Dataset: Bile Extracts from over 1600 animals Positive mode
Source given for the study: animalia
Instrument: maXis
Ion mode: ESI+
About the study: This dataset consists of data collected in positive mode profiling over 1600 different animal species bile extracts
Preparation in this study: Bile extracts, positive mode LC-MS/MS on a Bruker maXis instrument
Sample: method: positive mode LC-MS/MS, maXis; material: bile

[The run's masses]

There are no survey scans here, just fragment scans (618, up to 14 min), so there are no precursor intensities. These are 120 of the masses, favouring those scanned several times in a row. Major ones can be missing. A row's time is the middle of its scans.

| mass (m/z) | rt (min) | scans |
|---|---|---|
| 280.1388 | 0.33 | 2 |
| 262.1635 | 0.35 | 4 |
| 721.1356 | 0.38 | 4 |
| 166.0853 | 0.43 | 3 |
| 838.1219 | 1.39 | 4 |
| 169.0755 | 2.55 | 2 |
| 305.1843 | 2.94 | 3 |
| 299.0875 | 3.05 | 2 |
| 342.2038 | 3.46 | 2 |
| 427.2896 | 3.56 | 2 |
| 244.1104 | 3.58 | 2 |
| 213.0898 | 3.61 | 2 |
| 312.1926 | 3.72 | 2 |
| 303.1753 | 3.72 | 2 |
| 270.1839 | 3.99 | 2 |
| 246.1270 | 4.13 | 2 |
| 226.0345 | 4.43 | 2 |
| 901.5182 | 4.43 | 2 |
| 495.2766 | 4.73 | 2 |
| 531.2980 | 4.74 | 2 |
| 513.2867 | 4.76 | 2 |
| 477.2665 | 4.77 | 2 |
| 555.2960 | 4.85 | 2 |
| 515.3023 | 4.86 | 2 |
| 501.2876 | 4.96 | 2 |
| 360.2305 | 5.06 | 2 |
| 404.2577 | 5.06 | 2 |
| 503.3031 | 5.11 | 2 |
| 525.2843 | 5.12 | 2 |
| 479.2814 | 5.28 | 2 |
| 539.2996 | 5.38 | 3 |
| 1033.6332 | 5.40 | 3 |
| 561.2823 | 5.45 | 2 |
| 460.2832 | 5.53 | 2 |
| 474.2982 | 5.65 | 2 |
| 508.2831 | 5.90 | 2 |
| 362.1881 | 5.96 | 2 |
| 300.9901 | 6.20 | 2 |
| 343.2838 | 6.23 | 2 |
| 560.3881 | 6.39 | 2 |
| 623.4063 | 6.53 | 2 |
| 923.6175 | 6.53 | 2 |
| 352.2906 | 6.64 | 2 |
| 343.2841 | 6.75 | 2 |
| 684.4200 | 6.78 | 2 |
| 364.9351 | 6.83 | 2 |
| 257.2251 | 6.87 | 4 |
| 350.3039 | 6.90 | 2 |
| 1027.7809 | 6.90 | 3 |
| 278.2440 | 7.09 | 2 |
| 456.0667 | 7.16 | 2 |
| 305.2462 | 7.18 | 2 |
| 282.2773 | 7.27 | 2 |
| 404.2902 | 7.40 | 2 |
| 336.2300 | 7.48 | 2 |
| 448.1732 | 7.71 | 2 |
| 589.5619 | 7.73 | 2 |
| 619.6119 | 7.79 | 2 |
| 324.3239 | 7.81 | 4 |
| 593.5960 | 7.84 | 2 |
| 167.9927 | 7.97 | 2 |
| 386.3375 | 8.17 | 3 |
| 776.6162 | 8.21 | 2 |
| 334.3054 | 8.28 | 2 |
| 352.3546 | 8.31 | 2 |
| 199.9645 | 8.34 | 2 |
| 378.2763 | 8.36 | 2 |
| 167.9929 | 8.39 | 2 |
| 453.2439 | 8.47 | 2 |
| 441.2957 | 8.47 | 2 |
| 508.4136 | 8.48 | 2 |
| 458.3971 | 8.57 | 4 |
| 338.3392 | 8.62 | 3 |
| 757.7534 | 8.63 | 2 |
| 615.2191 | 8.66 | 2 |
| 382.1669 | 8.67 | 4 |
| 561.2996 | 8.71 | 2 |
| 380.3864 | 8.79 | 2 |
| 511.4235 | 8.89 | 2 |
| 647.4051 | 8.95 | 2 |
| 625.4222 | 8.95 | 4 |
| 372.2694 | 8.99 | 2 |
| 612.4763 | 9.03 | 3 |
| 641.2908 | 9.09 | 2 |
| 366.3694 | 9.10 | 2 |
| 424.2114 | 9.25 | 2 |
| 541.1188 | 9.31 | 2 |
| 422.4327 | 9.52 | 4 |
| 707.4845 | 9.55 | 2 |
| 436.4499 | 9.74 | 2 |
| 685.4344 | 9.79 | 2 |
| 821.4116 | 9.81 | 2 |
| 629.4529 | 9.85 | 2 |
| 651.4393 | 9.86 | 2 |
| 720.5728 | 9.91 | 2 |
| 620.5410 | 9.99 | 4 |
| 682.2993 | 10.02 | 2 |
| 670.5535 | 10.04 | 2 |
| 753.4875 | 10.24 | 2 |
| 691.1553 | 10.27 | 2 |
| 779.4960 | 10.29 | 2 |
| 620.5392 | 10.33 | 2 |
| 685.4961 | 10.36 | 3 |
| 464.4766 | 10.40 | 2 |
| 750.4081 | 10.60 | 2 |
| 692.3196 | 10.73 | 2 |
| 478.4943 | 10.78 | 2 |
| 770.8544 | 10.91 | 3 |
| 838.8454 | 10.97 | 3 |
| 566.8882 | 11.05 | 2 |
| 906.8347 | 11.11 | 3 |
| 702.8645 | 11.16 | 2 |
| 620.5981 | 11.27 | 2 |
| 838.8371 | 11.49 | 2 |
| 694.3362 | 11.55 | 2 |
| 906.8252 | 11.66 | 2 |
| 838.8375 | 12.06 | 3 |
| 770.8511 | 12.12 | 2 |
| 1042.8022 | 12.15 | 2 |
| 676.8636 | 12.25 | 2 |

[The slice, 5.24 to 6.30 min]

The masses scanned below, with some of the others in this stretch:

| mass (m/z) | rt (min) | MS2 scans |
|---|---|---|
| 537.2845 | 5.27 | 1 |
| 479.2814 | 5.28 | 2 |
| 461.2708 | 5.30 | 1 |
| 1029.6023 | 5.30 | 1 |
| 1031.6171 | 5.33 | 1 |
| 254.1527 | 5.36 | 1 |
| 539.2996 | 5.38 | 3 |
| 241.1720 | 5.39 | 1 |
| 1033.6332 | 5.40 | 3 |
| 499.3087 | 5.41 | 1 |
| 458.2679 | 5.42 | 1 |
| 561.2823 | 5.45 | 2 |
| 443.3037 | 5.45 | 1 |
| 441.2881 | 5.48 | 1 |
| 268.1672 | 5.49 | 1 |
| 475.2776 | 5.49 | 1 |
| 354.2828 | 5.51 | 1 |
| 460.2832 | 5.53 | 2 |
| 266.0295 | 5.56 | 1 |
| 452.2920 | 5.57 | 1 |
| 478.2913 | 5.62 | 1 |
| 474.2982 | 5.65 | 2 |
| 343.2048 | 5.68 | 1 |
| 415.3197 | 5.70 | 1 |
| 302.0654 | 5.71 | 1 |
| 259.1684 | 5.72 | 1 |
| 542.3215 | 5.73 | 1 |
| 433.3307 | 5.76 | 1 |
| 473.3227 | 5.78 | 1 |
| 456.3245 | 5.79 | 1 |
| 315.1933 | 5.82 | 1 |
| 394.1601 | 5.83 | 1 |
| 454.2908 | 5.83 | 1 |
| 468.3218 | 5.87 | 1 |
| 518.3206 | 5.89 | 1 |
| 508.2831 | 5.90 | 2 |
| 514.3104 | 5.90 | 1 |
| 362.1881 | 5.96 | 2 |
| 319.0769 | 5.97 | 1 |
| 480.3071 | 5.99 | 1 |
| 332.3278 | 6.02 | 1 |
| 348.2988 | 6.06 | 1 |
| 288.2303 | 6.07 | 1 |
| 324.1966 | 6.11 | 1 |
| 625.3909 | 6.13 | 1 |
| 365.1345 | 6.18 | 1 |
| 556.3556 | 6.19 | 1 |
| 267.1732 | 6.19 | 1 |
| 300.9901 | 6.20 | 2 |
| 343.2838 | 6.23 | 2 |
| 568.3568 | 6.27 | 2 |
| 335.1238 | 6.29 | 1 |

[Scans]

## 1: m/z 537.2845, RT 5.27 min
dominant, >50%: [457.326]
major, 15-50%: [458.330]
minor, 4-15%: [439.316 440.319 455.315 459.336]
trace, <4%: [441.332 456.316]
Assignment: Likely formula C27H46O7S ([M+Na]+, ion C27H46NaO7S+).
Annotated peaks:
m/z 439.316 C27H44NaO3+ (H2O4S lost)
m/z 455.315 C27H44NaO4+ (H2O3S lost)
m/z 457.326 C27H46NaO4+ (SO3 lost)

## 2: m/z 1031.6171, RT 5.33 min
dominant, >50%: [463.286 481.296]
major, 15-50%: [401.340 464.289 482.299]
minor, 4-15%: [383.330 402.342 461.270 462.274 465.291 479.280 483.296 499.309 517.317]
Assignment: Tentatively the lipid LPC 18:4 (C26H46NO7P, [2M+H]+). This ion alone may not settle the call.

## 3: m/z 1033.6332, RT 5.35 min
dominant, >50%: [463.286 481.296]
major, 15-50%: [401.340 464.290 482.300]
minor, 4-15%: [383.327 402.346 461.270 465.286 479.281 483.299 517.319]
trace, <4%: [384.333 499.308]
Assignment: Best ion formula, uncertain: C54H97O14S2+. Class: Steroids and steroid derivatives.
Annotated peaks:
m/z 383.327 C27H43O+
m/z 401.340 C27H45O2+

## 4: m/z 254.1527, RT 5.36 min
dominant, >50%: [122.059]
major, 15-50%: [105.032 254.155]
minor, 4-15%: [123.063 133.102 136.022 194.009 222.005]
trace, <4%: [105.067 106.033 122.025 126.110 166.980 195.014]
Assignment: Ranked ion formulas (unconfirmed): C17H20NO+ 0.74. The first would be C17H19NO as [M+H]+. Under C17H20NO+: peaks explained: 133.102 C10H13+, 122.059 C7H8NO+, 105.032 C7H5O+.

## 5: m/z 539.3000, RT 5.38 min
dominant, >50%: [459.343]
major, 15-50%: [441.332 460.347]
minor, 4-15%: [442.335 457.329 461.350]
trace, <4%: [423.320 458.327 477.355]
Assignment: Likely formula C27H48O7S ([M+Na]+, ion C27H48NaO7S+). Class: Steroids and steroid derivatives.
Annotated peaks:
m/z 441.332 C27H46NaO3+ (H2O4S lost)
m/z 457.329 C27H46NaO4+ (H2O3S lost)
m/z 459.343 C27H48NaO4+ (SO3 lost)

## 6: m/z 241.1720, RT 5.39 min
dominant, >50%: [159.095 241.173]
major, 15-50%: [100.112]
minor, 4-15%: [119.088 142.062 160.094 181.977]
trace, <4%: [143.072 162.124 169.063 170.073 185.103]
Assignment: Likely N,N'-Dicyclohexylthiourea, S=C(NC1CCCCC1)NC1CCCCC1 (C13H24N2S, [M+H]+).
Annotated peaks:
m/z 100.112 C6H14N+ (C7H11NS lost)
m/z 119.088 C6H15S+ (C7H10N2 lost)
m/z 159.095 C7H15N2S+ (C6H10 lost)
m/z 241.173 C13H25N2S+ (precursor)
Ranked candidates for C13H24N2S [M+H]+:
N,N'-Dicyclohexylthiourea, S=C(NC1CCCCC1)NC1CCCCC1: 0.82
something else: 0.18

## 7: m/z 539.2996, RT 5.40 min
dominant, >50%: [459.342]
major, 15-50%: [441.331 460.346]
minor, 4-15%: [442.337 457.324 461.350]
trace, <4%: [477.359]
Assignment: Likely formula C27H48O7S ([M+Na]+, ion C27H48NaO7S+).
Annotated peaks:
m/z 441.331 C27H46NaO3+ (H2O4S lost)
m/z 457.324 C27H46NaO4+ (H2O3S lost)
m/z 459.342 C27H48NaO4+ (SO3 lost)

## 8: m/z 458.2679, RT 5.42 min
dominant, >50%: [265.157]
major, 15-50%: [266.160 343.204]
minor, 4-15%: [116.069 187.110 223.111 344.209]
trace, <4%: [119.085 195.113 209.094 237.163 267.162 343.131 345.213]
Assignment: Ranked ion formulas (unconfirmed): C22H40N3O5S+ 0.09.

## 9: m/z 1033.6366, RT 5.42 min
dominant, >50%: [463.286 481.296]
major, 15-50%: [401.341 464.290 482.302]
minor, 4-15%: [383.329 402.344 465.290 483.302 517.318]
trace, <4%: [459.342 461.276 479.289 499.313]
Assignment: Best ion formula, uncertain: C54H97O14S2+.
Annotated peaks:
m/z 383.329 C27H43O+

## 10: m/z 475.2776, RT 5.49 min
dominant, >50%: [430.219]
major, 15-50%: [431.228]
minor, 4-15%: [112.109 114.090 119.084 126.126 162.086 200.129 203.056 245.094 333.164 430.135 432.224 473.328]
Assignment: Precursor loses C2H7N to 430.219. Low-mass fragments fit 126.126 C8H16N+.

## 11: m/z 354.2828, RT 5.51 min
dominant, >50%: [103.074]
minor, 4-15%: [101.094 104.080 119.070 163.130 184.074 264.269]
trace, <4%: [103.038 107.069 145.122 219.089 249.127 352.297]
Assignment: Best ion formula, uncertain: C17H40NO6+.
Annotated peaks:
m/z 101.094 C6H13O+
m/z 103.074 C5H11O2+
m/z 119.070 C5H11O3+
Ranked candidates for C17H36O6 [M+NH4]+:
CCCCOCCOCCOCOCCOCCOCCCC: 0.45
CC(C)COCCOCCOCOCCOCCOCC(C)C: 0.03
something else: 0.52

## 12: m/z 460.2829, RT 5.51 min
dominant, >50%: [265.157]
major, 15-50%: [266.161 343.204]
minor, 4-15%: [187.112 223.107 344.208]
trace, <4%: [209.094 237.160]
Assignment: Ranked ion formulas (unconfirmed): C23H43NO6P+ 0.19.

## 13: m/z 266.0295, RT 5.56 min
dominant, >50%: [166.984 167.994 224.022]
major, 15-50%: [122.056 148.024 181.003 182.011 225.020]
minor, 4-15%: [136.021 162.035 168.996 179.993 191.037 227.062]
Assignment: Likely 3-(1,3-Benzothiazol-2-ylthio)pentane-2,4-dione, CC(=O)C(Sc1nc2ccccc2s1)C(C)=O (C12H11NO2S2, [M+H]+).
Annotated peaks:
m/z 136.021 C7H6NS+ (C5H6O2S lost)
m/z 167.994 C7H6NS2+ (C5H6O2 lost)
m/z 179.993 C8H6NS2+ (C4H6O2 lost)
m/z 224.022 C10H10NOS2+ (C2H2O lost)
Ranked candidates for C12H11NO2S2 [M+H]+:
3-(1,3-Benzothiazol-2-ylthio)pentane-2,4-dione, CC(=O)C(Sc1nc2ccccc2s1)C(C)=O: 0.72
something else: 0.28

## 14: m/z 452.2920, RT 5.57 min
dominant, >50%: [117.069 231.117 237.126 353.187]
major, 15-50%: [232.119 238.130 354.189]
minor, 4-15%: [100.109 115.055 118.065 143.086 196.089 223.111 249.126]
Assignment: Best ion formula, uncertain: C32H38NO+.
Annotated peaks:
m/z 115.055 C9H7+
m/z 117.069 C9H9+
m/z 118.065 C8H8N+
m/z 143.086 C11H11+
m/z 223.111 C16H15O+
m/z 231.117 C18H15+
m/z 237.126 C17H17O+
m/z 249.126 C18H17O+
m/z 353.187 C26H25O+ (C6H13N lost)

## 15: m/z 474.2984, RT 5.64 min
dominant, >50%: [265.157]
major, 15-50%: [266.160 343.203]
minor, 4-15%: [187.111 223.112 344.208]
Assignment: Ranked ion formulas (unconfirmed): C24H45NO6P+ 0.24.

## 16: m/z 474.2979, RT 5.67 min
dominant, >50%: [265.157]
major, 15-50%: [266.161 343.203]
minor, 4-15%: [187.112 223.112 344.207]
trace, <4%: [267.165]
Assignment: Ranked ion formulas (unconfirmed): C24H45NO6P+ 0.36.

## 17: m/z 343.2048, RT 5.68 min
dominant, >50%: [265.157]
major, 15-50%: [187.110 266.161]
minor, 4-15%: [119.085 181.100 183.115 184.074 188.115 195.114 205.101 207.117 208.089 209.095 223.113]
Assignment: Precursor loses C6H6 to 265.157. Ranked ion formulas (unconfirmed): C17H31N2O3S+ 0.30.

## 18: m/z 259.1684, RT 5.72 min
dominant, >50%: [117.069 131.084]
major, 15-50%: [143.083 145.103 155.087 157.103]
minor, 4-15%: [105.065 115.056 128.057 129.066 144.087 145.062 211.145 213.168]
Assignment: Best ion formula, uncertain: C17H23O2+.
Annotated peaks:
m/z 117.069 C9H9+ (C8H14O2 lost)
m/z 131.084 C10H11+ (C7H12O2 lost)
m/z 155.087 C12H11+ (C5H12O2 lost)

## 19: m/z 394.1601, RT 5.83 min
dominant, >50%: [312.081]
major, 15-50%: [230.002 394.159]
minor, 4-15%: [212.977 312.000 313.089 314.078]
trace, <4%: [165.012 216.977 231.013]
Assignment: Ranked ion formulas (unconfirmed): C18H24N3O7+ 0.22.

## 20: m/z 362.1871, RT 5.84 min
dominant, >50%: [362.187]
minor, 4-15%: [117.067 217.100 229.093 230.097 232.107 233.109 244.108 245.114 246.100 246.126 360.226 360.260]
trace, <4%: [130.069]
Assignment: Unassigned.

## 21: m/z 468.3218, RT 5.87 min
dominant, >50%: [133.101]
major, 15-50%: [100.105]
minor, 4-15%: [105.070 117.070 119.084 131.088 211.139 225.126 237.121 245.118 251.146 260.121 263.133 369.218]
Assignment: Low-mass fragments fit 133.101 C10H13+, 117.070 C9H9+, 105.070 C8H9+.

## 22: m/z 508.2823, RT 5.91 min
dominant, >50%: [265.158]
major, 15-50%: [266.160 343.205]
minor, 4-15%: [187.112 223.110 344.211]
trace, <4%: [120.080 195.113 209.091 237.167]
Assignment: Ranked ion formulas (unconfirmed): C27H43NO6P+ 0.23.

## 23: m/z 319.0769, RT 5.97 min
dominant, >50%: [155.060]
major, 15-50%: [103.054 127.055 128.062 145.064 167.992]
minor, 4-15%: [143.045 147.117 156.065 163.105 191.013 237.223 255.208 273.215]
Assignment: Precursor loses C6H8O6 to 143.045. Ranked ion formulas (unconfirmed): C11H15N2O9+ 0.32.

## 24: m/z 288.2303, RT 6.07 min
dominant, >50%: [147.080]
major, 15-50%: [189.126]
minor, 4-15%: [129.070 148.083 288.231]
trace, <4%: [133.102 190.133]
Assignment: The ion is C19H30NO+.
Annotated peaks:
m/z 129.070 C10H9+ (C9H21NO lost)
m/z 147.080 C10H11O+ (C9H19N lost)
m/z 189.126 C13H17O+ (C6H13N lost)
m/z 288.231 C19H30NO+ (precursor)

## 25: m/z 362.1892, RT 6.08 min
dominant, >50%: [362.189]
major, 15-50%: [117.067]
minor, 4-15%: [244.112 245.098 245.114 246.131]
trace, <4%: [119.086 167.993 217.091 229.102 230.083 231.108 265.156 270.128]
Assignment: Low-mass fragments fit 119.086 C9H11+. Ranked ion formulas (unconfirmed): C19H28N3O2S+ 0.10.

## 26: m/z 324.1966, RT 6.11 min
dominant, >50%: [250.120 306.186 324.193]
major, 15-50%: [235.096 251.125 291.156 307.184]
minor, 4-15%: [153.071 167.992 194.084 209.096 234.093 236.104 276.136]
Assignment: Best ion formula, uncertain: C21H26NO2+.
Annotated peaks:
m/z 153.071 C12H9+ (C9H17NO2 lost)
m/z 209.096 C15H13O+ (C6H13NO lost)
m/z 250.120 C17H16NO+ (C4H10O lost)
m/z 276.136 C19H18NO+
m/z 306.186 C21H24NO+ (H2O lost)
m/z 324.193 C21H26NO2+ (precursor)

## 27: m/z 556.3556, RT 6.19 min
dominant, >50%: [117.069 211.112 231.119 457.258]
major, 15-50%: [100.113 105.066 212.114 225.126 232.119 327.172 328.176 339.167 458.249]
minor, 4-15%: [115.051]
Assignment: Low-mass fragments fit 100.113 C6H14N+.

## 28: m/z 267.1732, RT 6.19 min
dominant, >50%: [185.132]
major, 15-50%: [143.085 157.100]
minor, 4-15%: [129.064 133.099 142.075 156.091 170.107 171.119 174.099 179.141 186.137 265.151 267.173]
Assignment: Ranked ion formulas (unconfirmed): C19H23O+ 0.55. Under C19H23O+: fragments: 185.132 C14H17+, 157.100 C12H13+, 143.085 C11H11+.

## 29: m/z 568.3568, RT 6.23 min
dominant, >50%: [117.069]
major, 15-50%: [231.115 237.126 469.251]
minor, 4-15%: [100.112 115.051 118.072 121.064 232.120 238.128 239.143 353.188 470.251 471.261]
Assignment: Low-mass fragments fit 100.112 C6H14N+. Ranked ion formulas (unconfirmed): C29H50N3O8+ 0.09.

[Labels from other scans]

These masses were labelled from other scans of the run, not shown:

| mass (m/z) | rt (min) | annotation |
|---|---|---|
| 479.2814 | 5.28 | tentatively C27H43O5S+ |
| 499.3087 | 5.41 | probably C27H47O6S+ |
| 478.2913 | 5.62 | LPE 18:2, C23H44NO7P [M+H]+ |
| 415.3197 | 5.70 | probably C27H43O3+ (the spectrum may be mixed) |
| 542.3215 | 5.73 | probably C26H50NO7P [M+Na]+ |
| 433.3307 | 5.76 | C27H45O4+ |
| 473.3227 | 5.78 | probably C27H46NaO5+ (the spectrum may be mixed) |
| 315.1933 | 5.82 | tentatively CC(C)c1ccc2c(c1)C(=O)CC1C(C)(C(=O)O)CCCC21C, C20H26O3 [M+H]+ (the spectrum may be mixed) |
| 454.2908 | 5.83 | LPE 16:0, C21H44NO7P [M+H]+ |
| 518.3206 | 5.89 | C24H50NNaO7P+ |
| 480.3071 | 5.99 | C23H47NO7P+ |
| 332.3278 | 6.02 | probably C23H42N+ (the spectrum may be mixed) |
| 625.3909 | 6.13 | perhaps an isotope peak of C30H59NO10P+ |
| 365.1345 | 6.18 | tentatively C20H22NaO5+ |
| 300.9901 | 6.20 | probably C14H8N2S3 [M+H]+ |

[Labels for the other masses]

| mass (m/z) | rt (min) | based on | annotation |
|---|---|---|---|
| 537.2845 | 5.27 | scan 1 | probably C27H46O7S [M+Na]+ |
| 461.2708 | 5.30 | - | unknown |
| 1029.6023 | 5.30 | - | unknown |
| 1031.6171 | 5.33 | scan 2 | tentatively LPC 18:4, C26H46NO7P [2M+H]+ |
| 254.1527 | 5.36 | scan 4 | unknown |
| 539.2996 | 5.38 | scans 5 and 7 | probably C27H48O7S [M+Na]+ |
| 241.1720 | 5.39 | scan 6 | likely N,N'-Dicyclohexylthiourea, C13H24N2S [M+H]+, usually a lab contaminant |
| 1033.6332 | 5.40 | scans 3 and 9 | tentatively C54H97O14S2+ |
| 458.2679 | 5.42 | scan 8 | unknown |
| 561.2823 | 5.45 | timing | probably [M+2Na-H]+ of the molecule that gives 539.2996 (C27H48O7S) |
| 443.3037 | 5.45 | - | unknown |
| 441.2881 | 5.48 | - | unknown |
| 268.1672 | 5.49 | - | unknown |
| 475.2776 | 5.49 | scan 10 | unknown |
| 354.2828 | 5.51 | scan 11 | tentatively C17H40NO6+ |
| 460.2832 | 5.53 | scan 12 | unknown |
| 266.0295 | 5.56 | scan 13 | likely 3-(1,3-Benzothiazol-2-ylthio)pentane-2,4-dione, C12H11NO2S2 [M+H]+, usually a lab contaminant |
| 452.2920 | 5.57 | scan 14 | tentatively C32H38NO+ |
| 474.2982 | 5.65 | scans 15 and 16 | unknown |
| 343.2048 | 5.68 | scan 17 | unknown |
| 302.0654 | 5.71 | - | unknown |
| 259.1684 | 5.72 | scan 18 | tentatively C17H23O2+ |
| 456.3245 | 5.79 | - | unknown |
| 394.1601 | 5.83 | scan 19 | unknown |
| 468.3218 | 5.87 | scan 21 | unknown |
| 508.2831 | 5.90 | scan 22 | unknown |
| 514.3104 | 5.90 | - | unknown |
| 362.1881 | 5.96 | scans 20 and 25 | unknown |
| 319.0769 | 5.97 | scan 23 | unknown |
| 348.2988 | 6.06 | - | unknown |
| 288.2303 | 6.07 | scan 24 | C19H30NO+ |
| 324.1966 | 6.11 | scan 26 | tentatively C21H26NO2+ |
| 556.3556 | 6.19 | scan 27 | unknown |
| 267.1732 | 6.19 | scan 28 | unknown |
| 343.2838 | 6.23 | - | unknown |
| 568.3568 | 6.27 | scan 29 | unknown |
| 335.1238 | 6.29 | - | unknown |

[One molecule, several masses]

- At 5.38 min, 2 masses probably come from one molecule, C27H48O7S: 539.2996 [M+Na]+ and 561.2823 [M+2Na-H]+.